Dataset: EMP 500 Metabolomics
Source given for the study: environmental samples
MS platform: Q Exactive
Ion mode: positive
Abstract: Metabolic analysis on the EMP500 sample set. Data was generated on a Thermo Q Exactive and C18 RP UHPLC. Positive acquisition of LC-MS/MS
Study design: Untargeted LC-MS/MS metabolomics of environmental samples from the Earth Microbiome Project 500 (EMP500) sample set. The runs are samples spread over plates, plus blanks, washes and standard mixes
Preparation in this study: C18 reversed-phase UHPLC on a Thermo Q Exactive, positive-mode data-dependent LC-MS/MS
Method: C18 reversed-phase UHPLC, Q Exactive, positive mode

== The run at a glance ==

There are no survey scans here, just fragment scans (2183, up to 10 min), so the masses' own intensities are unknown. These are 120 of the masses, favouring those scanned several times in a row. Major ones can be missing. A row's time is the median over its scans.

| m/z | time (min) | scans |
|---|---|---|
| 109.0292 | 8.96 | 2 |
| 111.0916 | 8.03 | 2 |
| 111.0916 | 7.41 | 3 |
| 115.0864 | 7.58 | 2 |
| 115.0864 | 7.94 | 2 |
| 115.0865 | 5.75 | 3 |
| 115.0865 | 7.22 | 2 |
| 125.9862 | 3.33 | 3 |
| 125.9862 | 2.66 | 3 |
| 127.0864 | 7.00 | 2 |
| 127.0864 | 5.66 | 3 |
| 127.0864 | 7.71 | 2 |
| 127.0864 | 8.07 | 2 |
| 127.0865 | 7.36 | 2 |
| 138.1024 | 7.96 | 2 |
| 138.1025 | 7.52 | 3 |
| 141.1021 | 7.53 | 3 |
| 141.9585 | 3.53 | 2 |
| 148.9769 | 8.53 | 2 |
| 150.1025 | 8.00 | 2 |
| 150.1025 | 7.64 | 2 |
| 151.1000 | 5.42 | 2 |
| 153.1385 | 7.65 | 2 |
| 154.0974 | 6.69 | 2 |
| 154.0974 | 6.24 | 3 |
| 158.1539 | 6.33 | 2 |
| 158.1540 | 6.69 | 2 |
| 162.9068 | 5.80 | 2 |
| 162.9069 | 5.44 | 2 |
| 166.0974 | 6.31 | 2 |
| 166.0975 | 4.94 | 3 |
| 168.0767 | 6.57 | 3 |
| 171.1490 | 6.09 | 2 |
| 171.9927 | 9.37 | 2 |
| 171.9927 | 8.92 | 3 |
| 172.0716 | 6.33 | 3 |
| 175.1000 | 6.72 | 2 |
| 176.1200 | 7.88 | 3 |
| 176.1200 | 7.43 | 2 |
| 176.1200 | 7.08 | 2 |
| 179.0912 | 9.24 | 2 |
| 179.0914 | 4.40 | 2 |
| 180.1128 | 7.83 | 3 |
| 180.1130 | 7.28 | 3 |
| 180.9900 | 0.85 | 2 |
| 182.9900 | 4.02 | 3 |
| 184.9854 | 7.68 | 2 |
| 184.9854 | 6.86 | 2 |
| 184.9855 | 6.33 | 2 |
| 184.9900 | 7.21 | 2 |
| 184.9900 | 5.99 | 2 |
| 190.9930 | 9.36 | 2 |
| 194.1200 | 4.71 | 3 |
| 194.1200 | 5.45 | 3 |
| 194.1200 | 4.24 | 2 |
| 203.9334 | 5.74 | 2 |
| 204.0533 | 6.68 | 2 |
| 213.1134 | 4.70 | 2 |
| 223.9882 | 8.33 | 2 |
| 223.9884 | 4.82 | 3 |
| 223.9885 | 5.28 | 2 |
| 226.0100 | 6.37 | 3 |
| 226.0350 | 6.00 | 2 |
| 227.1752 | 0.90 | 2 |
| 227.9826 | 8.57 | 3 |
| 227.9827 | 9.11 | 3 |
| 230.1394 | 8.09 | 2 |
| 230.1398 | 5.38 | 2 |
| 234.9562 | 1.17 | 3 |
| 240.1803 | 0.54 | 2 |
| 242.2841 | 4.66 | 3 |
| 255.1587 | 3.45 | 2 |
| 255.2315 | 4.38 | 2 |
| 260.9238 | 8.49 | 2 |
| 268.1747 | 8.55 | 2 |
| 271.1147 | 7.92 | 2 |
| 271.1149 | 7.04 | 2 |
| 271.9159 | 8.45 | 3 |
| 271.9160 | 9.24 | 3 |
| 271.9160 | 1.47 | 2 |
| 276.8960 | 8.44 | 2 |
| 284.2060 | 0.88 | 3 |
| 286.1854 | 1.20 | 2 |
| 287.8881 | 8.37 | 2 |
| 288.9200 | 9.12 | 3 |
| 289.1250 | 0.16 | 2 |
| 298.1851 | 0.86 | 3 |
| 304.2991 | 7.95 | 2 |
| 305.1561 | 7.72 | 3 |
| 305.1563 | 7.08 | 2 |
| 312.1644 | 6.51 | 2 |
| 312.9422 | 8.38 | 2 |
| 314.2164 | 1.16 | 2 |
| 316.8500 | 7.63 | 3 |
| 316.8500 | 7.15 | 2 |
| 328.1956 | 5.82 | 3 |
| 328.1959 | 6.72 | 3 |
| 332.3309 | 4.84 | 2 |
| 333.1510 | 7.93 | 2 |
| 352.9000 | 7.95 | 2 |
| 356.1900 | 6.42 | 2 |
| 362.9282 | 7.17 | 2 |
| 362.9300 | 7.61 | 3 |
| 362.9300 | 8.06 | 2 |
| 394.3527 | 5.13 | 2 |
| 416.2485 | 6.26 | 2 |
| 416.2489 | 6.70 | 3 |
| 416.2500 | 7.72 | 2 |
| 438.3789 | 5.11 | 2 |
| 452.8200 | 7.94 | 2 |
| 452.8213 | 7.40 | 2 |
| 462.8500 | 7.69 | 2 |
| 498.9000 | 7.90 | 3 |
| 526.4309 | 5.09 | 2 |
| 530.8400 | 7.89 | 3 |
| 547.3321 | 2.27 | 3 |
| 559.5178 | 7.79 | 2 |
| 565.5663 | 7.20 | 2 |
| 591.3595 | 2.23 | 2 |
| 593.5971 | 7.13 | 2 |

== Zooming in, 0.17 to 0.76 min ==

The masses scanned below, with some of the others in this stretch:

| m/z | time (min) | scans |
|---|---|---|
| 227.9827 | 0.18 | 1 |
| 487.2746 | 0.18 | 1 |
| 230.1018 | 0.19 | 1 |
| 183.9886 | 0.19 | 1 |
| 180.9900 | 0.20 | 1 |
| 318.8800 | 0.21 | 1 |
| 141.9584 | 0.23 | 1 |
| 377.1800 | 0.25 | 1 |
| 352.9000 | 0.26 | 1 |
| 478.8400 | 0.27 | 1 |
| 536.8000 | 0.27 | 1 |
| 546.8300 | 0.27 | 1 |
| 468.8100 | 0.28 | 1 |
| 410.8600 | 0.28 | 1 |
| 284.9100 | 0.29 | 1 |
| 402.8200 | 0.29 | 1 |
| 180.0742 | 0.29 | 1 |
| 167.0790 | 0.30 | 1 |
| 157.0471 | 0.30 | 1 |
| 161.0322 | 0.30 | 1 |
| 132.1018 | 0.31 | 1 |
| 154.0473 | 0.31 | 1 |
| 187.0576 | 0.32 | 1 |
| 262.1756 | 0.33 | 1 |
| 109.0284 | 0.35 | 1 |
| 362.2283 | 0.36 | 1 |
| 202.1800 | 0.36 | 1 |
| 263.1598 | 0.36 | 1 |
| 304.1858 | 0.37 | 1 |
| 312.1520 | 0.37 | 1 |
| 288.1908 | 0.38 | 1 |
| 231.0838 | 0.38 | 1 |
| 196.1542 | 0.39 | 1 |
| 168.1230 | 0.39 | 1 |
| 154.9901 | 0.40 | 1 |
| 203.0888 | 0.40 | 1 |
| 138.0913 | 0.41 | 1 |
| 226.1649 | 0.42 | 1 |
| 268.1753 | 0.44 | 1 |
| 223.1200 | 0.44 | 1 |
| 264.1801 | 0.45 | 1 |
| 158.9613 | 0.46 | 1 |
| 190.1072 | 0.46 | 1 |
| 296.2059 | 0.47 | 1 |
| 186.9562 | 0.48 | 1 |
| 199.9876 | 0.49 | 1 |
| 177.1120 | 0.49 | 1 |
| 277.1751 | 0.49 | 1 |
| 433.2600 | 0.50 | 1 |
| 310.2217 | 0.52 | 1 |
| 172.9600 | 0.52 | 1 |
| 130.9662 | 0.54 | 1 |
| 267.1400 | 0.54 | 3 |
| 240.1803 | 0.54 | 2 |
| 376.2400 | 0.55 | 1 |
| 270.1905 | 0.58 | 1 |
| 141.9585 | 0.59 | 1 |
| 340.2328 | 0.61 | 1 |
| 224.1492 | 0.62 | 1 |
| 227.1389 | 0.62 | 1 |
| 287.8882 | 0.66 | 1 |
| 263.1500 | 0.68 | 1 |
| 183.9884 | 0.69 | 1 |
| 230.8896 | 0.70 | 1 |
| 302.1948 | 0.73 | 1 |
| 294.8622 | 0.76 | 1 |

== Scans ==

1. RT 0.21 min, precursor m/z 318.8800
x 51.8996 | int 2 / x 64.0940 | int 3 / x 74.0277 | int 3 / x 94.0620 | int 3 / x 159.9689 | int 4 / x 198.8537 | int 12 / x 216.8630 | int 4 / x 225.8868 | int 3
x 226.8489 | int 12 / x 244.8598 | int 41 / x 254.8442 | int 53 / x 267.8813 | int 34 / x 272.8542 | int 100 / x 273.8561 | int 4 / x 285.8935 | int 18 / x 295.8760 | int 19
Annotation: Likely inorganic or metal-containing ion. Confidence 0.80.

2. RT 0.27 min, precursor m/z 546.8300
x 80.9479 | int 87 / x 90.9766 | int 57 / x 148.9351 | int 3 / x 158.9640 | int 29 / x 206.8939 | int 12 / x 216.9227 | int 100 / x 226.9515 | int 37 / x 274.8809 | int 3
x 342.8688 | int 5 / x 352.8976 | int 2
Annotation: Likely inorganic or metal-containing ion. Confidence 0.80.

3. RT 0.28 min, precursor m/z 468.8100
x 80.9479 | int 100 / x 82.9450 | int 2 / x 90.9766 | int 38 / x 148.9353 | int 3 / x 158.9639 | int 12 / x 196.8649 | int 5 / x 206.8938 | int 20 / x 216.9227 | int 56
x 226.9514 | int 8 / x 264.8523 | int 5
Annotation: Likely inorganic or metal-containing ion. Confidence 0.80.

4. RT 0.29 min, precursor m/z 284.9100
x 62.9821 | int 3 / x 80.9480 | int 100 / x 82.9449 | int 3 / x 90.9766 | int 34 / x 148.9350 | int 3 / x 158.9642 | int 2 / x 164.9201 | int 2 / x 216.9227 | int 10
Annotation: Likely inorganic or metal-containing ion. Confidence 0.80.

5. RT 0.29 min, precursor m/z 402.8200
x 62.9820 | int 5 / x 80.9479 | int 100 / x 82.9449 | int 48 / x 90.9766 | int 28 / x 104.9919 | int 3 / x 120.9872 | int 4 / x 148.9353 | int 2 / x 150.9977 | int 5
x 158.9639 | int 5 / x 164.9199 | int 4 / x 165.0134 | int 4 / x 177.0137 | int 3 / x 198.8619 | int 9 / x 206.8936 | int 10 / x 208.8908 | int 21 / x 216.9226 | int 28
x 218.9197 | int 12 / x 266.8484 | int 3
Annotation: Likely inorganic or metal-containing ion. Confidence 0.80.

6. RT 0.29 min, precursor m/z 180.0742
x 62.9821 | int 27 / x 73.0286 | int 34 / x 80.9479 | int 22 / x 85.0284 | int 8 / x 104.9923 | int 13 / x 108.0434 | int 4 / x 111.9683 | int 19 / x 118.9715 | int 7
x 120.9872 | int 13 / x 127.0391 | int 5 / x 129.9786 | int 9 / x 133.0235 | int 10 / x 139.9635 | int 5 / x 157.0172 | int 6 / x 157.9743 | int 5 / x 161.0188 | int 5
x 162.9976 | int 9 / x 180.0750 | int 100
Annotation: By mass alone: 85.0284 C4H5O2+, 73.0286 C3H5O2+.

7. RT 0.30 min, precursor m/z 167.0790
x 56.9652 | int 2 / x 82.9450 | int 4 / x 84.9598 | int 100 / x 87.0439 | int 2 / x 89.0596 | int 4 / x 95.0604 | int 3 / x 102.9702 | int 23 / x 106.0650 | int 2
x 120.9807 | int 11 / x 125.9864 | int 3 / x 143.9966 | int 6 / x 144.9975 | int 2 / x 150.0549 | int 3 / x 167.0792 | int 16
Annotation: Likely inorganic or metal-containing ion. Confidence 0.80.

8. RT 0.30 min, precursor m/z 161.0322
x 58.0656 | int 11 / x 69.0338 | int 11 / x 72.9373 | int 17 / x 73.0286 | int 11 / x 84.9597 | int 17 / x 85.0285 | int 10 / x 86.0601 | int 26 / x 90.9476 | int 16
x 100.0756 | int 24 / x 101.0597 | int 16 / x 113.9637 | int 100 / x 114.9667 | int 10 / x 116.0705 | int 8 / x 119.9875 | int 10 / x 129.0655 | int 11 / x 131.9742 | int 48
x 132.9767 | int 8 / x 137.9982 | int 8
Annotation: The ion is C6H6N2NaO2+. Another ion of the same compound would help confirm this. Some main peaks are unassigned, so the spectrum may be mixed.

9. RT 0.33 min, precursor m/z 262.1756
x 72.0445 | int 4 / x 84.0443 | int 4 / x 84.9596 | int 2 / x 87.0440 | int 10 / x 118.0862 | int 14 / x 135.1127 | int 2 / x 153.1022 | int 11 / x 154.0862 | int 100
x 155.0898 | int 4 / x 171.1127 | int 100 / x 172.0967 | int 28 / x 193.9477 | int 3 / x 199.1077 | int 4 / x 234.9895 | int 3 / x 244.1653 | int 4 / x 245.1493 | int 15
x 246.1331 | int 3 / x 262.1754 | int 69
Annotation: The ion is C11H24N3O4+. Confidence 0.98.
Assigned peaks: 72.0445: C3H6NO+; 87.0440: C4H7O2+; 118.0862: C5H12NO2+; 153.1022: C8H13N2O+; 154.0862: C8H12NO2+; 171.1127: C8H15N2O2+ loss of C3H9NO2; 172.0967: C8H14NO3+ loss of C3H10N2O; 245.1493: C11H21N2O4+ loss of NH3; 262.1754: precursor

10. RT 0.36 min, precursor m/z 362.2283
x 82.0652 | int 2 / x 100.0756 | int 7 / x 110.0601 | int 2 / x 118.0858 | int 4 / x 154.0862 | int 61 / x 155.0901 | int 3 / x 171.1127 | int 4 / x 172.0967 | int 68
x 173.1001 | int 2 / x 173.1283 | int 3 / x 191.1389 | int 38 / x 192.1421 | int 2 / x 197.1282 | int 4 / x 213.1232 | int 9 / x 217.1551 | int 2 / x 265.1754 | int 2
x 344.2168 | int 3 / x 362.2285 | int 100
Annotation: Candidate ion formulas, none certain: C16H32N3O6+ 0.87. If right, neutral C16H31N3O6, [M+H]+. Assuming C16H32N3O6+: fragment formulas: 344.2168 C16H30N3O5+, 213.1232 C10H17N2O3+, 197.1282 C10H17N2O2+, 191.1389 C8H19N2O3+, 173.1283 C8H17N2O2+, 172.0967 C8H14NO3+, 171.1127 C8H15N2O2+, 154.0862 C8H12NO2+, 118.0858 C5H12NO2+, 100.0756 C5H10NO+.

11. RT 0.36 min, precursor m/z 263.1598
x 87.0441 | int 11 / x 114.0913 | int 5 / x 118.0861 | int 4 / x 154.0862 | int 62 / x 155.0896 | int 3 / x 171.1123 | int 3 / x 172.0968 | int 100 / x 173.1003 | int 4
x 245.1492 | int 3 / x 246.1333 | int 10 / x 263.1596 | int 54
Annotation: Ion C11H23N2O5+, likely [M+H]+ of C11H22N2O5; structure open. Confidence 0.85.
Assigned peaks: 87.0441: C4H7O2+; 114.0913: C6H12NO+; 118.0861: C5H12NO2+; 154.0862: C8H12NO2+; 172.0968: C8H14NO3+ loss of C3H9NO2; 246.1333: C11H20NO5+ loss of NH3; 263.1596: precursor

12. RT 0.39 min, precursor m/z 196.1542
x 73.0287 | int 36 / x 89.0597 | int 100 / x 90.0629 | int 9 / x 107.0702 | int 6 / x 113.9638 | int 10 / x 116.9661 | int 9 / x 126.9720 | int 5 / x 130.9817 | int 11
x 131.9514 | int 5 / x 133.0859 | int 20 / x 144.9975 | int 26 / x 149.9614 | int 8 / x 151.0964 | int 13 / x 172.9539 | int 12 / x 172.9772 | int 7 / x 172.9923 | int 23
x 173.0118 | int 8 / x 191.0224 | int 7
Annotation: [M+NH4]+ of C8H18O4; probably 2-[2-(2-Ethoxyethoxy)ethoxy]ethanol, CCOCCOCCOCCO or a near isomer. Confidence 0.74. Class: Organooxygen compounds.
Assigned peaks: 73.0287: C3H5O2+; 89.0597: C4H9O2+; 107.0702: C4H11O3+ loss of C4H11NO; 151.0964: C6H15O4+ loss of C2H7N
Candidates for C8H18O4 [M+NH4]+, with the chance of each: 0.48 2-[2-(2-Ethoxyethoxy)ethoxy]ethanol, CCOCCOCCOCCO; 0.52 none of these

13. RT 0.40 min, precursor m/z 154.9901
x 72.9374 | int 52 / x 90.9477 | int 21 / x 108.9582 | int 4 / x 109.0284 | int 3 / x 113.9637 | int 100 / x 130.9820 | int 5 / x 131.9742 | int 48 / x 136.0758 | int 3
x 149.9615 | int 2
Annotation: Likely inorganic or metal-containing ion. Confidence 0.80.

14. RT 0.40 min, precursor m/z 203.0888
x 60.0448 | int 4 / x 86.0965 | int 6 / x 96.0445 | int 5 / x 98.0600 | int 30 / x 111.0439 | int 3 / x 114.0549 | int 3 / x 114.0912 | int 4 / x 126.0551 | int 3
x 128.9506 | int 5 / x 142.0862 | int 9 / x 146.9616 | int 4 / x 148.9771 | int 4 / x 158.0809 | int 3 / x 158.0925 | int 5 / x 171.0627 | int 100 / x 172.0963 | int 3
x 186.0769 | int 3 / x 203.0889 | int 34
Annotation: Tentative composition C7H16NaO5+. This scan alone may not settle the call. Confidence 0.78.
Assigned peaks: 171.0627: C6H12NaO4+ loss of CH4O; 203.0889: precursor

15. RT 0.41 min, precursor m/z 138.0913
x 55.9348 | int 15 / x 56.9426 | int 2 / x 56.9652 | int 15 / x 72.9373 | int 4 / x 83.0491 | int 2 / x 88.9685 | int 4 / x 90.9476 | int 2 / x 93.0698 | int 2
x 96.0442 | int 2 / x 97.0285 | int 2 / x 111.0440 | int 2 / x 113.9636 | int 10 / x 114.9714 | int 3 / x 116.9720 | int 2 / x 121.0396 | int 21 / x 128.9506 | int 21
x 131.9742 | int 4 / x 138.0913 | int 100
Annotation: Tentative composition C8H12NO+.

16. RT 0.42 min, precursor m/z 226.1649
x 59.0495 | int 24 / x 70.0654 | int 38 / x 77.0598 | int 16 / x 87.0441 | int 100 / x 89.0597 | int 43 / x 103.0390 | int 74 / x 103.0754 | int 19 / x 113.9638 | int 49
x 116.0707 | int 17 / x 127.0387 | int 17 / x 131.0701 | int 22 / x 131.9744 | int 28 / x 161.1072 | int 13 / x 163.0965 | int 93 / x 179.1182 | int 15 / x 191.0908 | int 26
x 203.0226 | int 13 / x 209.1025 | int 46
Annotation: Tentative composition C9H24NO5+. Confidence 0.55.
Assigned peaks: 59.0495: C3H7O+; 77.0598: C3H9O2+; 87.0441: C4H7O2+; 89.0597: C4H9O2+; 103.0390: C4H7O3+; 103.0754: C5H11O2+; 131.0701: C6H11O3+; 163.0965: C7H15O4+

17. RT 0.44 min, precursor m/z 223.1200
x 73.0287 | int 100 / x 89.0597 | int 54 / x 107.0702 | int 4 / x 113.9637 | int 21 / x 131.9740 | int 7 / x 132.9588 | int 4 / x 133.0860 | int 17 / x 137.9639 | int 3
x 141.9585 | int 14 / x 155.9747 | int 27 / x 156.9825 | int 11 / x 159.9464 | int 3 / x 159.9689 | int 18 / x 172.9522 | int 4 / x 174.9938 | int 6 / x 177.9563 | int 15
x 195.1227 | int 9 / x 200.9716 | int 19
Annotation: By mass alone: 89.0597 C4H9O2+, 73.0287 C3H5O2+.

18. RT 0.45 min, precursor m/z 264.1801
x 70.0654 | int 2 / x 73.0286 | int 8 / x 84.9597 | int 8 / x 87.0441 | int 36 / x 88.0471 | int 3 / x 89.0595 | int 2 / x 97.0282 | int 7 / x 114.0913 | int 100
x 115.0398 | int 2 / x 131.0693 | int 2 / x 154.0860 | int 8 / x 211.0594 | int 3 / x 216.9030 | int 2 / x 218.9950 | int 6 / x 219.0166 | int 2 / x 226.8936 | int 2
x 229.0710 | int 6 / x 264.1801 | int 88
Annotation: Tentative composition C12H26NO5+. This scan alone may not settle the call. Confidence 0.75.
Assigned peaks: 73.0286: C3H5O2+; 87.0441: C4H7O2+; 97.0282: C5H5O2+; 114.0913: C6H12NO+; 264.1801: precursor

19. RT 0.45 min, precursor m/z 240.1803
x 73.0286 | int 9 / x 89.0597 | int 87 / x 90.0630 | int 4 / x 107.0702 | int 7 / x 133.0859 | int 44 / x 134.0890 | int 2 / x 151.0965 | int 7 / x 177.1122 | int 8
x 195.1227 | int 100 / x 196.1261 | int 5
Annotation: Tentatively 3,6,9,12-Tetraoxatetradecan-1-ol, CCOCCOCCOCCOCCO (C10H22O5, [M+NH4]+). Confidence 0.54. Class: Organooxygen compounds.
Assigned peaks: 73.0286: C3H5O2+; 89.0597: C4H9O2+; 107.0702: C4H11O3+; 151.0965: C6H15O4+ loss of C4H11NO; 177.1122: C8H17O4+; 195.1227: C8H19O5+ loss of C2H7N
Candidates for C10H22O5 [M+NH4]+, with the chance of each: 0.54 3,6,9,12-Tetraoxatetradecan-1-ol, CCOCCOCCOCCOCCO; 0.46 none of these

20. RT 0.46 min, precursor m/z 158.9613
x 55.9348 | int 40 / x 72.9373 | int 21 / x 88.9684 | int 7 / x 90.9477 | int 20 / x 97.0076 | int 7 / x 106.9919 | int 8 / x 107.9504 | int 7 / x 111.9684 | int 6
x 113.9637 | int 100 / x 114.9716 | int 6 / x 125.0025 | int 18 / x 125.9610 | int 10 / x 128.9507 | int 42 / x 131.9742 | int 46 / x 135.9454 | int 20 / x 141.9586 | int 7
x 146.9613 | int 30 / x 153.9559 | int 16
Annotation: Likely salt cluster ion. Confidence 0.80.

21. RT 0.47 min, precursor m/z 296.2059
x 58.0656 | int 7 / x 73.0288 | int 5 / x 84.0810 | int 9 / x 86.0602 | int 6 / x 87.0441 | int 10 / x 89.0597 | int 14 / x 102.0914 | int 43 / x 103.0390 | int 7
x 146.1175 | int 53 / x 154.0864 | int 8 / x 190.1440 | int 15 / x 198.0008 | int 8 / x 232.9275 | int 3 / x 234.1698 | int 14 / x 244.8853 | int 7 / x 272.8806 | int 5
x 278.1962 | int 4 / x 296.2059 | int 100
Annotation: Ion C13H30NO6+, likely [M+H]+ of C13H29NO6; structure open. Confidence 0.93. Class: Organooxygen compounds.
Assigned peaks: 58.0656: C3H8N+; 73.0288: C3H5O2+; 84.0810: C5H10N+; 86.0602: C4H8NO+; 87.0441: C4H7O2+; 89.0597: C4H9O2+; 102.0914: C5H12NO+; 103.0390: C4H7O3+; 146.1175: C7H16NO2+; 154.0864: C8H12NO2+; 190.1440: C9H20NO3+; 234.1698: C11H24NO4+ loss of C2H6O2; 278.1962: C13H28NO5+ loss of H2O; 296.2059: precursor
Candidates for C13H29NO6 [M+H]+, with the chance of each: 0.40 CN(CCOCCO)CCOCCOCCOCCO; 0.04 CN(CCO)CCOCCOCCOCCOCCO; 0.56 none of these

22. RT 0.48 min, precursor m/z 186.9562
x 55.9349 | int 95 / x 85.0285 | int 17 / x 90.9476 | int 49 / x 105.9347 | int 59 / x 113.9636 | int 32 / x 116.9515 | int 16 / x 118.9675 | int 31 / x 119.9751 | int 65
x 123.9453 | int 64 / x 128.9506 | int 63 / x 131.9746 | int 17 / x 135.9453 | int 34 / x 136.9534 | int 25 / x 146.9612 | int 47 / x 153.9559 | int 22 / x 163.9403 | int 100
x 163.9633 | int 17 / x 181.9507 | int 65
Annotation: Likely inorganic or metal-containing ion. Confidence 0.80.

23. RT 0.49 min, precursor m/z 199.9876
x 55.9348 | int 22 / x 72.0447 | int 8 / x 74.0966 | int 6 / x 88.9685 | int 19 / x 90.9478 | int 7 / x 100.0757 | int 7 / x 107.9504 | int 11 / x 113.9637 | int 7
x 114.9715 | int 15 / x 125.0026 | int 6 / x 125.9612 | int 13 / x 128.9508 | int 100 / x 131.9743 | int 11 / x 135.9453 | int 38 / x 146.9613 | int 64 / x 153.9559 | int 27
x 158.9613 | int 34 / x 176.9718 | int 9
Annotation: Likely inorganic or metal-containing ion. Confidence 0.80.

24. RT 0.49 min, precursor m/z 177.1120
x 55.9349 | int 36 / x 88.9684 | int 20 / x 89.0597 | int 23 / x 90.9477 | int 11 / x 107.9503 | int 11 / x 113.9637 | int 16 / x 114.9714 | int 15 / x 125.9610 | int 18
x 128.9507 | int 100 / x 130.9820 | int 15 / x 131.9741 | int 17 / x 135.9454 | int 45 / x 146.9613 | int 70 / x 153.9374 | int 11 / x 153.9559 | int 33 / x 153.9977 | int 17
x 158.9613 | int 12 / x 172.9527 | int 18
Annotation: Likely inorganic or metal-containing ion. Confidence 0.80.

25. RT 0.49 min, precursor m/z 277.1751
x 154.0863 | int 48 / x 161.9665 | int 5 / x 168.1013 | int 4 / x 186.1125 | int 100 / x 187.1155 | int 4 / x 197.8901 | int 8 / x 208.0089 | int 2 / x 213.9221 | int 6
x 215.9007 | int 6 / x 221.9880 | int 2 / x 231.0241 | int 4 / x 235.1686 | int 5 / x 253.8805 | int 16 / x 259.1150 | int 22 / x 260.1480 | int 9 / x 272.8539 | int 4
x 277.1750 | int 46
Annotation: Ion C12H25N2O5+, likely [M+H]+ of C12H24N2O5; structure open. Confidence 0.83. Class: Oxazinanes. This scan alone may not settle the call.
Assigned peaks: 168.1013: C9H14NO2+; 186.1125: C9H16NO3+ loss of C3H9NO2; 260.1480: C12H22NO5+ loss of NH3; 277.1750: precursor
Candidates for C12H24N2O5 [M+H]+, with the chance of each: 0.12 [O-][N+]1(CCOCC[N+]2([O-])CCOCC2)CCOCC1 (in silico); 0.03 4-[2-(2-morpholin-4-yloxyethoxy)ethoxy]morpholine, C(CON1CCOCC1)OCCON1CCOCC1; 0.85 none of these

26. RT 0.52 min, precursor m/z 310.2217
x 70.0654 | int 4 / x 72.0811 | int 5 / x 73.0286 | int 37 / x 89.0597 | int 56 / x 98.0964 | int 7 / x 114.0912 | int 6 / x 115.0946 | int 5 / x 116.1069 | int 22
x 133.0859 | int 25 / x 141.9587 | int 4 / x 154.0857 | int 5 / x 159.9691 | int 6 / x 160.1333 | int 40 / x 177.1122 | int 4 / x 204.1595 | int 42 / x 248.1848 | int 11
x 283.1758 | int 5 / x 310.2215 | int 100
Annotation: Tentative composition C14H32NO6+. Another ion of the same compound would help confirm this. Confidence 0.64.
Assigned peaks: 70.0654: C4H8N+; 72.0811: C4H10N+; 73.0286: C3H5O2+; 89.0597: C4H9O2+; 98.0964: C6H12N+; 114.0912: C6H12NO+; 116.1069: C6H14NO+; 154.0857: C8H12NO2+; 160.1333: C8H18NO2+; 177.1122: C8H17O4+; 204.1595: C10H22NO3+; 248.1848: C12H26NO4+ loss of C2H6O2; 310.2215: precursor

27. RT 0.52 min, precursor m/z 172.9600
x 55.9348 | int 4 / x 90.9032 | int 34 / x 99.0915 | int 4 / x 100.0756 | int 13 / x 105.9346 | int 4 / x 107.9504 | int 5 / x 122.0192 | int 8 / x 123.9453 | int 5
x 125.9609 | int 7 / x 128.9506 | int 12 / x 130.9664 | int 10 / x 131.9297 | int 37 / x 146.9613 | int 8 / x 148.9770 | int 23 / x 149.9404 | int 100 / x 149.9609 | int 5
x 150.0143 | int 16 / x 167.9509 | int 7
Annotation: Likely inorganic or metal-containing ion. Confidence 0.80.

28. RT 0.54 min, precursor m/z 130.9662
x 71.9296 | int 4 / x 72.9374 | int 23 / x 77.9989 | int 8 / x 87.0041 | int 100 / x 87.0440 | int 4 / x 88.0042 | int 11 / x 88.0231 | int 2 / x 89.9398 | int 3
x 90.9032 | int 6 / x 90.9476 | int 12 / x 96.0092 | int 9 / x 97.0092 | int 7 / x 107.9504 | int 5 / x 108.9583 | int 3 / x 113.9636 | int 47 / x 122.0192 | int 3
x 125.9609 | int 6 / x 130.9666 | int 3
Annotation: Likely iron adduct ion: FeC2H5NO2+. Confidence 0.97.

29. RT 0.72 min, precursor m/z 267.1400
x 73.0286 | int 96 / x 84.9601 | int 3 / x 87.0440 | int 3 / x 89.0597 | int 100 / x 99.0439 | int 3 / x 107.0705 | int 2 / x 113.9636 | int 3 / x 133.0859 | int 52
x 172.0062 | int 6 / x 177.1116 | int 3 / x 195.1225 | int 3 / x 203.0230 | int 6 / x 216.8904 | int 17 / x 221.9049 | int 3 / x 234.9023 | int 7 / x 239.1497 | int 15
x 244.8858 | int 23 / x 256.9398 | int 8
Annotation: By mass alone: 89.0597 C4H9O2+, 73.0286 C3H5O2+.

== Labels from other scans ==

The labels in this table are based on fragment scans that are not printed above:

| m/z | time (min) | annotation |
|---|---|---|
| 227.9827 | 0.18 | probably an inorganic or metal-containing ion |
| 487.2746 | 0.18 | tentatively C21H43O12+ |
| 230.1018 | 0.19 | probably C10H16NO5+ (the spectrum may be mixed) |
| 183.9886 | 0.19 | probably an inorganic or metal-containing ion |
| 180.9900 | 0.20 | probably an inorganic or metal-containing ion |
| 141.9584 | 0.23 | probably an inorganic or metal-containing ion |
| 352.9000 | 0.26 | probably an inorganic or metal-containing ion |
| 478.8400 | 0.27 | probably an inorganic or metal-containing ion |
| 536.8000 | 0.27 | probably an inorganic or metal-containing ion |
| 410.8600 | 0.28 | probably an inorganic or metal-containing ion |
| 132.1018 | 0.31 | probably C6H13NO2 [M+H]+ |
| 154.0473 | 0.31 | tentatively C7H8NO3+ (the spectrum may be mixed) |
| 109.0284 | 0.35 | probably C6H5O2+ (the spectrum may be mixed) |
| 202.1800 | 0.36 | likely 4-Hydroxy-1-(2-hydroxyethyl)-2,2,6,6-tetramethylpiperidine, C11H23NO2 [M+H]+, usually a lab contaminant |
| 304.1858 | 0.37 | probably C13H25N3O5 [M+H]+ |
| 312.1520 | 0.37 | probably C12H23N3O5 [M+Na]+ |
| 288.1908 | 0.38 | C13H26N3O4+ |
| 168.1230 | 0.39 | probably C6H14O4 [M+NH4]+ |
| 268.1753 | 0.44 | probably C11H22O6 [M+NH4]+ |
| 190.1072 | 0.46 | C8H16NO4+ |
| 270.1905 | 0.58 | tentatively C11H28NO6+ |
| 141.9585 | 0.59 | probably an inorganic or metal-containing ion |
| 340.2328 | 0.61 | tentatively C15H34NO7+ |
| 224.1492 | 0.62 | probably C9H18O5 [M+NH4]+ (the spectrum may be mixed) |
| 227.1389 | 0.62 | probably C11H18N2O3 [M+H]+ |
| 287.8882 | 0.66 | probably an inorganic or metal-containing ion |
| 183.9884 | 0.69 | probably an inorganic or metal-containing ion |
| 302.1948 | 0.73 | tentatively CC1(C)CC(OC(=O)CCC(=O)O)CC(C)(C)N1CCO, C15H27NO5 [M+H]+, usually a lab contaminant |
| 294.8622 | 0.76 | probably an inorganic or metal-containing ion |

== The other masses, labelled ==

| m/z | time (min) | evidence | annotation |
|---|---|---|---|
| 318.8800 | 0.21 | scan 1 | probably an inorganic or metal-containing ion |
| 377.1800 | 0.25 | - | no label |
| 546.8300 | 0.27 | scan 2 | probably an inorganic or metal-containing ion |
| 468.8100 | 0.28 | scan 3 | probably an inorganic or metal-containing ion |
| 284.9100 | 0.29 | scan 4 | probably an inorganic or metal-containing ion |
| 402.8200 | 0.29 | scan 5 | probably an inorganic or metal-containing ion |
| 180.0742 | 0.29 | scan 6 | no label |
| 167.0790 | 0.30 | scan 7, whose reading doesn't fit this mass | no label |
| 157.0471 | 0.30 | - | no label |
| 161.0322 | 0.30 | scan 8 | probably C6H6N2NaO2+ (the spectrum may be mixed) |
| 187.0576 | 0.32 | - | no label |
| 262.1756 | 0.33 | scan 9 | C11H24N3O4+ |
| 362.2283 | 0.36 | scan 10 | no label |
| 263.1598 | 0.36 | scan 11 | probably C11H22N2O5 [M+H]+ |
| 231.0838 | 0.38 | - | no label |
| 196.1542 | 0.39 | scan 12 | likely 2-[2-(2-Ethoxyethoxy)ethoxy]ethanol or an isomer, C8H18O4 [M+NH4]+, usually a lab contaminant |
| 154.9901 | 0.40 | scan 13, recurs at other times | probably an inorganic or metal-containing ion (perhaps background, or a peak's tail) |
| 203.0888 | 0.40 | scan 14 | tentatively C7H16NaO5+ |
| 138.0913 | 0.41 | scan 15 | tentatively C8H12NO+ |
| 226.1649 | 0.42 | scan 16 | tentatively C9H24NO5+ |
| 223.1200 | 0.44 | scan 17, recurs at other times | no label (perhaps background, or a peak's tail) |
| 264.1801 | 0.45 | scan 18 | tentatively C12H26NO5+ |
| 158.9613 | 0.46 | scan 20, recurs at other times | probably a salt cluster ion (perhaps background, or a peak's tail) |
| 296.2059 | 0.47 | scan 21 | probably C13H29NO6 [M+H]+ |
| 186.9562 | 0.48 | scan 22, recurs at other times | probably an inorganic or metal-containing ion (perhaps background, or a peak's tail) |
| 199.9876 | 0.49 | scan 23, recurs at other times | probably an inorganic or metal-containing ion (perhaps background, or a peak's tail) |
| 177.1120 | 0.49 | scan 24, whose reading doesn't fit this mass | no label |
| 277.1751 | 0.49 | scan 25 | probably C12H24N2O5 [M+H]+ |
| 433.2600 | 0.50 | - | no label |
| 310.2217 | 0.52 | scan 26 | tentatively C14H32NO6+ |
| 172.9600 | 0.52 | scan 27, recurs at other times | probably an inorganic or metal-containing ion (perhaps background, or a peak's tail) |
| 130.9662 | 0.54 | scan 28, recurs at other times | probably an iron adduct ion (perhaps background, or a peak's tail) |
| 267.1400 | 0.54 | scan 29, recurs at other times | no label (perhaps background, or a peak's tail) |
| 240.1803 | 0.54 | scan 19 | tentatively 3,6,9,12-Tetraoxatetradecan-1-ol, C10H22O5 [M+NH4]+, usually a lab contaminant |
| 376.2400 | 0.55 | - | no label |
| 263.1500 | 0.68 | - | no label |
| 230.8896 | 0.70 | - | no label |